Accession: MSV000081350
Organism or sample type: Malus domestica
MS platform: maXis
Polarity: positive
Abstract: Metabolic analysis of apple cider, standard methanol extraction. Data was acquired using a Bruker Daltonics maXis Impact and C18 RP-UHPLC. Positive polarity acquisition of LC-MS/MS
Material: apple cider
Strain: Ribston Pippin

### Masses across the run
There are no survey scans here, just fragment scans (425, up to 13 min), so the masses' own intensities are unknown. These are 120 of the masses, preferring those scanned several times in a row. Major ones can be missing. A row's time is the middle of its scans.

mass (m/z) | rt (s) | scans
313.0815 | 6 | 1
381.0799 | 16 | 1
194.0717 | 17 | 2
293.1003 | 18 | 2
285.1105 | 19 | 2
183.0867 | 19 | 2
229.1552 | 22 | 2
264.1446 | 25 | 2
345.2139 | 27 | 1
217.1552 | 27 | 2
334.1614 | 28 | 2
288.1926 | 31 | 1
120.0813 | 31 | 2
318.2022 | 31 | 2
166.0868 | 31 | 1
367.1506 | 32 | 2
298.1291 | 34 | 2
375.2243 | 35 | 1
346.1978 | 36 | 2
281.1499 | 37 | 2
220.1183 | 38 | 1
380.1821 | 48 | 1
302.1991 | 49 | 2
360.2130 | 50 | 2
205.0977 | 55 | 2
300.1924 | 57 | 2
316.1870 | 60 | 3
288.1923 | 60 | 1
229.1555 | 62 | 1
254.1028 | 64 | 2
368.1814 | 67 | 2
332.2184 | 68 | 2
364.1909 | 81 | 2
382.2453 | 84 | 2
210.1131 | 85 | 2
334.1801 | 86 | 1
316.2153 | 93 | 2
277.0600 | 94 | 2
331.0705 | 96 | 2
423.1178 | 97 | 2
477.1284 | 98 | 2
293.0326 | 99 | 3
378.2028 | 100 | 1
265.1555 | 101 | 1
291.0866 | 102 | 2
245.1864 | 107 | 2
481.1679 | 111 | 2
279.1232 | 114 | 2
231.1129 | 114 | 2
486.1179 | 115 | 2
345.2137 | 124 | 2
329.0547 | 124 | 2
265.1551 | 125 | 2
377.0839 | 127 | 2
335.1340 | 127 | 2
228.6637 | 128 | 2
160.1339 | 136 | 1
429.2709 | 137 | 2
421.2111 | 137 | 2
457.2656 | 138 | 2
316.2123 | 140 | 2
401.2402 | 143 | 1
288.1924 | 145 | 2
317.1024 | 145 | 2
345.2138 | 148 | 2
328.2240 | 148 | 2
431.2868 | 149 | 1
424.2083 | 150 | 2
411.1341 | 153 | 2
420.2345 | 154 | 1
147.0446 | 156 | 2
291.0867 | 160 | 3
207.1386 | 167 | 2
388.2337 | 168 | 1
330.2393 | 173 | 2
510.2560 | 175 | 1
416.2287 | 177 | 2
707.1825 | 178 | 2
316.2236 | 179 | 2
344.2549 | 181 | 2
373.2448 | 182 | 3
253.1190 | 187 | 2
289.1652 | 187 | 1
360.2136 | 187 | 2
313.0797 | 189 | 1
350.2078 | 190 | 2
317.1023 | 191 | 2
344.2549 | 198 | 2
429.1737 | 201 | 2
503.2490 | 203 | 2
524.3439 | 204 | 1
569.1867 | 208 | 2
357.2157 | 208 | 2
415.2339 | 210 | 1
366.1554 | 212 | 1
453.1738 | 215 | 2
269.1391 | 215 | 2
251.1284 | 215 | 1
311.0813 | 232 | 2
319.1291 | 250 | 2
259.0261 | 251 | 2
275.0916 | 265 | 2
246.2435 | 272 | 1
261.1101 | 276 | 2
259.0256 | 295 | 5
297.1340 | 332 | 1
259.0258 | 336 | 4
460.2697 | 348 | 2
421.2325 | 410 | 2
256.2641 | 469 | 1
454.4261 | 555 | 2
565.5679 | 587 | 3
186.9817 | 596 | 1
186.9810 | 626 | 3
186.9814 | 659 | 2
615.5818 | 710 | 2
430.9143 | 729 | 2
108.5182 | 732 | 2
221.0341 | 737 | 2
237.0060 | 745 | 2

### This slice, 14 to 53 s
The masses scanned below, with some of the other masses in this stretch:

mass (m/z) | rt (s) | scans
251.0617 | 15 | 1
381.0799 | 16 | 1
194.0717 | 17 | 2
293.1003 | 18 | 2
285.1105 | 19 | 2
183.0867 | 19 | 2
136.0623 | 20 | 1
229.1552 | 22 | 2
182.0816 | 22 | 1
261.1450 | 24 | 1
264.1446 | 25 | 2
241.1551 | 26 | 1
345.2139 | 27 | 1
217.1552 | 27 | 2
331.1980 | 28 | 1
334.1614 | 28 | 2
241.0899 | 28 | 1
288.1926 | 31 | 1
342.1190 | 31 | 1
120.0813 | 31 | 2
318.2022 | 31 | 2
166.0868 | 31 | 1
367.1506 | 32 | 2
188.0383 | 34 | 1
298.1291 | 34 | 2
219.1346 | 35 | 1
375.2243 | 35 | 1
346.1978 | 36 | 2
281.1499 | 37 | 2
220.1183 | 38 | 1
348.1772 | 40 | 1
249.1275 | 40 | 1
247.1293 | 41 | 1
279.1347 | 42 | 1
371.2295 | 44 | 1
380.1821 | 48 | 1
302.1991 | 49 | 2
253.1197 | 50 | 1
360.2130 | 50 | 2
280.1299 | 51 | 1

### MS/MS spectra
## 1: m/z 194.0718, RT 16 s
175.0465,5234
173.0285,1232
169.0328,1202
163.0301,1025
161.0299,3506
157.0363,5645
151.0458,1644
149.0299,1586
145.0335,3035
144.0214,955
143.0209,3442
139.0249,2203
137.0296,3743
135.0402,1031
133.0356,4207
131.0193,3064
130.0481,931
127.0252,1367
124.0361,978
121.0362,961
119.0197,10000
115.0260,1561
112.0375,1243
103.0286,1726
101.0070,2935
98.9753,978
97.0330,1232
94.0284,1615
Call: Neutral losses: CH5N to 163.0301. No formula scored well. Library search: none.

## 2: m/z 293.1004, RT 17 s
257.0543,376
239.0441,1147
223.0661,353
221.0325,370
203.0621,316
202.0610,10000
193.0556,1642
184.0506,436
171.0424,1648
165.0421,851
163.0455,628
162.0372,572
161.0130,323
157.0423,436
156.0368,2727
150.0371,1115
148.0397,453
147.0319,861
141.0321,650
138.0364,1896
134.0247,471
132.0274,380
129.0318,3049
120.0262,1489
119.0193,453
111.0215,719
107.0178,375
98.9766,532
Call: Ion formula probably C10H10N10Na+. This ion alone may not settle the call. Much of the strong signal is not assigned to this ion.

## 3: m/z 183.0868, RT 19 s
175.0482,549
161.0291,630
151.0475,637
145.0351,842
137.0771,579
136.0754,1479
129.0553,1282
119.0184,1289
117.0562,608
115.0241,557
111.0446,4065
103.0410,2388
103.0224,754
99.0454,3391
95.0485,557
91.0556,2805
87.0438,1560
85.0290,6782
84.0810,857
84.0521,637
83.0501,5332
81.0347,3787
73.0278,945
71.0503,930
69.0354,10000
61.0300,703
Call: Ion formula C6H15O6+; adduct and structure open. A better scan would help confirm this. (p = 0.98).
Peak assignments: m/z 129.0553 C6H9O3+ (3 H2O lost); m/z 111.0446 C6H7O2+; m/z 99.0454 C5H7O2+; m/z 87.0438 C4H7O2+; m/z 85.0290 C4H5O2+; m/z 83.0501 C5H7O+; m/z 81.0347 C5H5O+; m/z 73.0278 C3H5O2+; m/z 71.0503 C4H7O+

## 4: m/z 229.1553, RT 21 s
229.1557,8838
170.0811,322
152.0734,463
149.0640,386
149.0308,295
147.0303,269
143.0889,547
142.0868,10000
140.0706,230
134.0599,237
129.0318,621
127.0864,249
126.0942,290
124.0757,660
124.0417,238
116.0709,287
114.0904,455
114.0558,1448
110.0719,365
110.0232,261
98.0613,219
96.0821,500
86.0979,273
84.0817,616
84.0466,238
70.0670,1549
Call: [M]+ of C11H21N2O3; best candidate, uncertain: Tmap, CC(C(=O)N1CCCC1C(=O)[O-])[N+](C)(C)C. A better scan would help confirm this. (p = 0.63).
Possible structures for C11H20N2O3 [M]+ (probability): 0.63 Tmap, CC(C(=O)N1CCCC1C(=O)[O-])[N+](C)(C)C; 0.37 not listed
Peak assignments: m/z 229.1557 precursor; m/z 142.0868 C7H12NO2+ (C4H9NO lost); m/z 124.0757 C7H10NO+; m/z 114.0558 C5H8NO2+; m/z 96.0821 C6H10N+; m/z 84.0817 C5H10N+

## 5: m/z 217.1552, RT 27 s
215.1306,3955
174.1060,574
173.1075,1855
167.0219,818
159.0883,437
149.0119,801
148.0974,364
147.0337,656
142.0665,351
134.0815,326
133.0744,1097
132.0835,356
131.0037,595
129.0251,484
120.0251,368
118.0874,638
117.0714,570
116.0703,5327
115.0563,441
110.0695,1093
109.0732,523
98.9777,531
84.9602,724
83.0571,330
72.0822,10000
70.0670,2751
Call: Ion C10H21N2O3+, likely [M+H]+ of C10H20N2O3; structure open.

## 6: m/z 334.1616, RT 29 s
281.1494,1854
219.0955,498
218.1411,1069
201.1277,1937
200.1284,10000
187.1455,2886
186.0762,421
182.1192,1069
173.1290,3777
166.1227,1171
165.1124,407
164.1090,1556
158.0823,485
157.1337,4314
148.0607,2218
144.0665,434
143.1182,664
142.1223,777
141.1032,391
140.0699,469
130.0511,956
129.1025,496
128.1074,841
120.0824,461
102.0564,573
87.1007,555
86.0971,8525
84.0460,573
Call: Small ions: 130.0511 C5H8NO3+, 86.0971 C5H12N+. Possible markers: 86.0971 (leucine or isoleucine immonium). Ranked ion formulas (unconfirmed): C13H24N3O7+, score 0.25. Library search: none.

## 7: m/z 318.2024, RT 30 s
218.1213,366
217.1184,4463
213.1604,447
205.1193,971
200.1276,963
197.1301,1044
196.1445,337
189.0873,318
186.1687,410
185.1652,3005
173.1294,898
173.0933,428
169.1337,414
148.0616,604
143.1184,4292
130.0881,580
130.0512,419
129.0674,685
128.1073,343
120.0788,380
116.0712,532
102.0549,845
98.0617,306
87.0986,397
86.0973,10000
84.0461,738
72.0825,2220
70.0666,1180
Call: Ion C14H28N3O5+, likely [M+H]+ of C14H27N3O5; structure open. A better scan would help confirm this. (p = 0.71).
Possible structures for C14H27N3O5 [M+H]+ (probability): 0.14 Leu-Val-Ser, CC(C)CC(N)C(=O)NC(C(=O)NC(CO)C(=O)O)C(C)C; 0.06 Leu-Ser-Val, CC(C)CC(N)C(=O)NC(CO)C(=O)NC(C(=O)O)C(C)C; 0.04 Ser-Leu-Val, CC(C)CC(NC(=O)C(N)CO)C(=O)NC(C(=O)O)C(C)C; 0.03 Val-Leu-Ser, CC(C)CC(NC(=O)C(N)C(C)C)C(=O)NC(CO)C(=O)O; 0.03 Ile-Val-Ser, CCC(C)C(N)C(=O)NC(C(=O)NC(CO)C(=O)O)C(C)C; 0.70 not listed
Peak assignments: m/z 217.1184 C9H17N2O4+; m/z 213.1604 C11H21N2O2+; m/z 205.1193 C8H17N2O4+; m/z 197.1301 C10H17N2O2+; m/z 185.1652 C10H21N2O+; m/z 173.1294 C8H17N2O2+; m/z 173.0933 C7H13N2O3+; m/z 169.1337 C9H17N2O+; m/z 148.0616 C5H10NO4+; m/z 143.1184 C7H15N2O+; m/z 130.0512 C5H8NO3+; m/z 116.0712 C5H10NO2+; m/z 102.0549 C4H8NO2+; m/z 86.0973 C5H12N+

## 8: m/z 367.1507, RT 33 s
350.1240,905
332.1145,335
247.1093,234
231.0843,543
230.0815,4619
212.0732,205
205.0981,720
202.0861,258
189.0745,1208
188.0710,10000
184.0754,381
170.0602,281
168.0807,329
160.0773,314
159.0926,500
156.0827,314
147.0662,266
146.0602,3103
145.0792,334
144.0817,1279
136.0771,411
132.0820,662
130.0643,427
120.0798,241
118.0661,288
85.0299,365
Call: Ion C17H23N2O7+, likely [M+H]+ of C17H22N2O7; structure open. (p = 0.99).
Possible structures for C17H22N2O7 [M+H]+ (probability): 0.29 Tryptophan 2-C-mannoside, NC(Cc1c(C2OC(CO)C(O)C(O)C2O)[nH]c2ccccc12)C(=O)O; 0.09 1-beta-D-Glucopyranosyl-L-tryptophan, NC(Cc1cn(C2OC(CO)C(O)C(O)C2O)c2ccccc12)C(=O)O; 0.04 NC(Cc1c[nH]c2ccccc12)C(=O)OC1C(O)OC(CO)C(O)C1O; 0.58 not listed
Peak assignments: m/z 350.1240 C17H20NO7+ (NH3 lost); m/z 230.0815 C13H12NO3+; m/z 205.0981 C11H13N2O2+; m/z 188.0710 C11H10NO2+; m/z 159.0926 C10H11N2+; m/z 146.0602 C9H8NO+; m/z 144.0817 C10H10N+; m/z 136.0771 C8H10NO+; m/z 132.0820 C9H10N+

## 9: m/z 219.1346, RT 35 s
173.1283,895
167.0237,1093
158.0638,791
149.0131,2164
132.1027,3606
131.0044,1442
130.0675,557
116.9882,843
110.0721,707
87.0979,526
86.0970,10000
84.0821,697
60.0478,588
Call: Ion C9H19N2O4+, likely [M+H]+ of C9H18N2O4; structure open. (p = 0.92). Likely class: Carboxylic acids and derivatives. A better scan would help confirm this.
Peak assignments: m/z 173.1283 C8H17N2O2+ (CH2O2 lost); m/z 132.1027 C6H14NO2+ (C3H5NO2 lost); m/z 86.0970 C5H12N+

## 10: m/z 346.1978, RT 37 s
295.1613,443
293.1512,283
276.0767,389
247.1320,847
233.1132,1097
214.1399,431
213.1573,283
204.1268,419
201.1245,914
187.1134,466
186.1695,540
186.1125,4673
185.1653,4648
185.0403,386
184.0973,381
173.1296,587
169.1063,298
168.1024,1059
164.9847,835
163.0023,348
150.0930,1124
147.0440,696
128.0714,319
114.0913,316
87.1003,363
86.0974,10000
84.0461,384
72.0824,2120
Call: [M+H]+ of C15H27N3O6; a weak lead is Leu-Asp-Val, CC(C)CC(N)C(=O)NC(CC(=O)O)C(=O)NC(C(=O)O)C(C)C or something close to it. (p = 0.51).
Peak assignments: m/z 233.1132 C9H17N2O5+; m/z 201.1245 C9H17N2O3+; m/z 186.1125 C9H16NO3+; m/z 185.1653 C10H21N2O+; m/z 173.1296 C8H17N2O2+; m/z 168.1024 C9H14NO2+; m/z 147.0440 C9H7O2+; m/z 86.0974 C5H12N+

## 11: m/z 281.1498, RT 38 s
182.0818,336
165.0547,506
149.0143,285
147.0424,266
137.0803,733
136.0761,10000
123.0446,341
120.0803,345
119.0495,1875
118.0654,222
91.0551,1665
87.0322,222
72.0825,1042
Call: Ion C14H21N2O4+, likely [M+H]+ of C14H20N2O4; structure open. (p = 0.99).
Possible structures for C14H20N2O4 [M+H]+ (probability): 0.11 CCCC(N)C(=O)NC(Cc1ccc(O)cc1)C(=O)O; 0.05 Tyrosyl-Valine, CC(C)C(NC(=O)C(N)Cc1ccc(O)cc1)C(=O)O; 0.03 CCC(CN)C(=O)NC(Cc1ccc(O)cc1)C(=O)O; 0.81 not listed
Peak assignments: m/z 165.0547 C9H9O3+; m/z 136.0761 C8H10NO+; m/z 119.0495 C8H7O+; m/z 91.0551 C7H7+

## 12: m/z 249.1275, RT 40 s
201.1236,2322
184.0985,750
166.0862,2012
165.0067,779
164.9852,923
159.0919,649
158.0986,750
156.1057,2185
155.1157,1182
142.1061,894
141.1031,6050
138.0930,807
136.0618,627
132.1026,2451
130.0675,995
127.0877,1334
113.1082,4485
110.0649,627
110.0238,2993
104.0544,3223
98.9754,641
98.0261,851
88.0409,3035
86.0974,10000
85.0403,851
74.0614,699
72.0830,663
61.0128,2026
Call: Ion formula probably C10H21N2O3S+. (p = 0.60).
Peak assignments: m/z 201.1236 C9H17N2O3+ (CH4S lost); m/z 184.0985 C9H14NO3+; m/z 166.0862 C9H12NO2+; m/z 159.0919 C10H11N2+; m/z 141.1031 C7H13N2O+; m/z 132.1026 C6H14NO2+; m/z 127.0877 C6H11N2O+; m/z 113.1082 C6H13N2+; m/z 110.0238 C5H4NO2+; m/z 86.0974 C5H12N+; m/z 85.0403 C3H5N2O+

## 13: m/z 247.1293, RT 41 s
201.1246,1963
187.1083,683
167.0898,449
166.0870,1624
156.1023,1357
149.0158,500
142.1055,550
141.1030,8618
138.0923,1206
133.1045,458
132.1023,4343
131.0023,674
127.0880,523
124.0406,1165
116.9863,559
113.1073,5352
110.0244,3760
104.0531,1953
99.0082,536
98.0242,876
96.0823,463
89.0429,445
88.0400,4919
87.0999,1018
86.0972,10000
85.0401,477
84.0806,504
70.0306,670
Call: Formula C10H18N2O5, ion [M+H]+. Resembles aspartylleucine (CC(C)CC(NC(=O)C(N)CC(=O)O)C(=O)O) but not peak for peak; possibly an isomer.
Peak assignments: m/z 201.1246 C9H17N2O3+ (CH2O2 lost); m/z 187.1083 C8H15N2O3+ (C2H4O2 lost); m/z 166.0870 C9H12NO2+; m/z 156.1023 C8H14NO2+ (C2H5NO3 lost); m/z 141.1030 C7H13N2O+; m/z 132.1023 C6H14NO2+; m/z 124.0406 C6H6NO2+; m/z 113.1073 C6H13N2+; m/z 110.0244 C5H4NO2+; m/z 98.0242 C4H4NO2+; m/z 88.0400 C3H6NO2+; m/z 86.0972 C5H12N+; m/z 85.0401 C3H5N2O+; m/z 84.0806 C5H10N+

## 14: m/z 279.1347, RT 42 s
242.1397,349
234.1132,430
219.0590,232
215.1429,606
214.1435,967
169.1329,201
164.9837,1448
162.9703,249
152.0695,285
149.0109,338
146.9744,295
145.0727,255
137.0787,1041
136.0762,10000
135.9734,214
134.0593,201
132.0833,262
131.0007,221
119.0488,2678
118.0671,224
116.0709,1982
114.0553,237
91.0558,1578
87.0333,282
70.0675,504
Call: Likely tyrosyl-proline, NC(Cc1ccc(O)cc1)C(=O)N1CCCC1C(=O)O or a close isomer (C14H18N2O4, [M+H]+). A better scan would help confirm this. (p = 0.89).
Peak assignments: m/z 234.1132 C13H16NO3+ (CH3NO lost); m/z 136.0762 C8H10NO+; m/z 119.0488 C8H7O+; m/z 116.0709 C5H10NO2+

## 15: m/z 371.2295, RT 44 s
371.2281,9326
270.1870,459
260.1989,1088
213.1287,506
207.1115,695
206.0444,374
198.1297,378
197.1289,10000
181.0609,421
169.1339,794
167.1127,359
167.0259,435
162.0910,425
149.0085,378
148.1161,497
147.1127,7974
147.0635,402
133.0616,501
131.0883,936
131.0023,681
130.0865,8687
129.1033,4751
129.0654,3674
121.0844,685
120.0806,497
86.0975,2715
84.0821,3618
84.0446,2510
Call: Ion formula C17H31N4O5+; adduct and structure open. (p = 1.00).
Possible structures (probability): 0.21 Pyroglutamylisoleucyllysine, CCC(C)C(NC(=O)C1CCC(=O)N1)C(=O)NC(CCCCN)C(=O)O as [M+H]+; 0.07 PyroGlu-Leu-Lys, CC(C)CC(NC(=O)C1CCC(=O)N1)C(=O)NC(CCCCN)C(=O)O as [M+H]+; 0.04 glutamylisoleucyllysine, CCC(C)C(NC(=O)C(N)CCC(=O)O)C(=O)NC(CCCCN)C(=O)O as [M+H-H2O]+; 0.04 glutamylleucyllysine, CC(C)CC(NC(=O)C(N)CCC(=O)O)C(=O)NC(CCCCN)C(=O)O as [M+H-H2O]+; 0.64 not listed
Peak assignments: m/z 371.2281 precursor; m/z 213.1287 C15H17O+; m/z 197.1289 C10H17N2O2+; m/z 181.0609 C8H9N2O3+; m/z 169.1339 C9H17N2O+; m/z 162.0910 C10H12NO+; m/z 147.1127 C6H15N2O2+; m/z 133.0616 C4H9N2O3+; m/z 130.0865 C6H12NO2+; m/z 129.1033 C6H13N2O+; m/z 129.0654 C5H9N2O2+; m/z 120.0806 C8H10N+; m/z 86.0975 C5H12N+; m/z 84.0446 C4H6NO+

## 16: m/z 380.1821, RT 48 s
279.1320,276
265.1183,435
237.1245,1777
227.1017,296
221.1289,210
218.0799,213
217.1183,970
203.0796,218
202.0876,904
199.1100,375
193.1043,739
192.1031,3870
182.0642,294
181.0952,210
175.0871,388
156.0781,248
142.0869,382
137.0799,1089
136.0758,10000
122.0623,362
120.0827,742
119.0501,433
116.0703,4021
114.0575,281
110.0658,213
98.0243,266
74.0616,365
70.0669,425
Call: [M+H]+ of C18H25N3O6; a weak lead is Tyr-Thr-Pro, CC(O)C(NC(=O)C(N)Cc1ccc(O)cc1)C(=O)N1CCCC1C(=O)O or something close to it. (p = 0.63).
Peak assignments: m/z 265.1183 C13H17N2O4+; m/z 237.1245 C12H17N2O3+; m/z 217.1183 C9H17N2O4+; m/z 202.0876 C12H12NO2+; m/z 192.1031 C11H14NO2+; m/z 136.0758 C8H10NO+; m/z 119.0501 C8H7O+; m/z 116.0703 C5H10NO2+

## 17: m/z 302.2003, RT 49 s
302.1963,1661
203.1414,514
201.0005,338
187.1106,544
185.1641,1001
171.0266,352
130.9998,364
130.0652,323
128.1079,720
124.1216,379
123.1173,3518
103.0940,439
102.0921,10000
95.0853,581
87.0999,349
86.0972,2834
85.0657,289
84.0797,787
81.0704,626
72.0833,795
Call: Small ions: 128.1079 C7H14NO+, 123.1173 C9H15+, 102.0921 C5H12NO+, 95.0853 C7H11+, 86.0972 C5H12N+, 81.0704 C6H9+. Possible markers: 86.0972 (leucine or isoleucine immonium). No formula scored well. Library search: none.

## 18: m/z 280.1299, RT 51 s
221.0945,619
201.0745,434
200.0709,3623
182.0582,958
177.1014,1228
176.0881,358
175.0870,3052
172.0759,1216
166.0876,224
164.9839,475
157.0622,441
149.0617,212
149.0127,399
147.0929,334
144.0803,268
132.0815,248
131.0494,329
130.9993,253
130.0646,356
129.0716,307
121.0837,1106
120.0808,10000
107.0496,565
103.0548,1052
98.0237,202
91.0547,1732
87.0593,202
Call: Tentative: asparaginyl-phenylalanine (C13H17N3O4, [M+H]+), NC(=O)CC(N)C(=O)NC(Cc1ccccc1)C(=O)O, or a close isomer.
Peak assignments: m/z 200.0709 C12H10NO2+; m/z 175.0870 C10H11N2O+; m/z 172.0759 C11H10NO+; m/z 166.0876 C9H12NO2+; m/z 157.0622 C6H9N2O3+; m/z 147.0929 C9H11N2+; m/z 131.0494 C9H7O+; m/z 120.0808 C8H10N+; m/z 107.0496 C7H7O+; m/z 103.0548 C8H7+; m/z 91.0547 C7H7+

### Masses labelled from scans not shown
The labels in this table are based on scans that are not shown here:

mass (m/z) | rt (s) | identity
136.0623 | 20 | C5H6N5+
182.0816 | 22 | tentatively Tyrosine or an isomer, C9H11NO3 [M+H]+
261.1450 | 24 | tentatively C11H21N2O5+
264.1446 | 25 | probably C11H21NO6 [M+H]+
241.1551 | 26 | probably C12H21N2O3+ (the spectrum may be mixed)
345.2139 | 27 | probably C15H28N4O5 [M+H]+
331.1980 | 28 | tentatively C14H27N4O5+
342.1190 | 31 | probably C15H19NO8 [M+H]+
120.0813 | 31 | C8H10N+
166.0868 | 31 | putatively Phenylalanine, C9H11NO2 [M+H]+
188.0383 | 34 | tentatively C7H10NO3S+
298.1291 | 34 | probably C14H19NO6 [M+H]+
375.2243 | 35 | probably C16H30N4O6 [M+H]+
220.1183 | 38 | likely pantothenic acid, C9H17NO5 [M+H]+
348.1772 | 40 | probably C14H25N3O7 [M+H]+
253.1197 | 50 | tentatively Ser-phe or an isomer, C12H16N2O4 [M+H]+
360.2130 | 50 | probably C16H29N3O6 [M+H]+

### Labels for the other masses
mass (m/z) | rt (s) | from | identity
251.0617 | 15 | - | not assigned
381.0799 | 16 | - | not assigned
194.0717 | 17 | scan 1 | not assigned
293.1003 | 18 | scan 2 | tentatively C10H10N10Na+ (the spectrum may be mixed)
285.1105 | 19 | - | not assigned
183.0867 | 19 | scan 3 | probably C6H15O6+
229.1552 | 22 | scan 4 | tentatively Tmap, C11H21N2O3 [M]+
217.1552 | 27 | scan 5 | probably C10H20N2O3 [M+H]+
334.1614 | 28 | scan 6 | not assigned
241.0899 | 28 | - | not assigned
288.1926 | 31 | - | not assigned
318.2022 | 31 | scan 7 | probably C14H27N3O5 [M+H]+
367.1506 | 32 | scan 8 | probably C17H22N2O7 [M+H]+
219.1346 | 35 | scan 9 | probably C9H18N2O4 [M+H]+
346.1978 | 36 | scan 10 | tentatively Leu-Asp-Val or an isomer, C15H27N3O6 [M+H]+
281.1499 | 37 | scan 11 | probably C14H20N2O4 [M+H]+
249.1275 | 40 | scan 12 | tentatively C10H21N2O3S+
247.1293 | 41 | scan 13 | tentatively aspartylleucine or an isomer, C10H18N2O5 [M+H]+
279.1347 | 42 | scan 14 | likely tyrosyl-proline or an isomer, C14H18N2O4 [M+H]+
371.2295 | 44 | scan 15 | C17H31N4O5+
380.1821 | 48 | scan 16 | tentatively Tyr-Thr-Pro or an isomer, C18H25N3O6 [M+H]+
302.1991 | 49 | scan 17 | not assigned
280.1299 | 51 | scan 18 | tentatively asparaginyl-phenylalanine or an isomer, C13H17N3O4 [M+H]+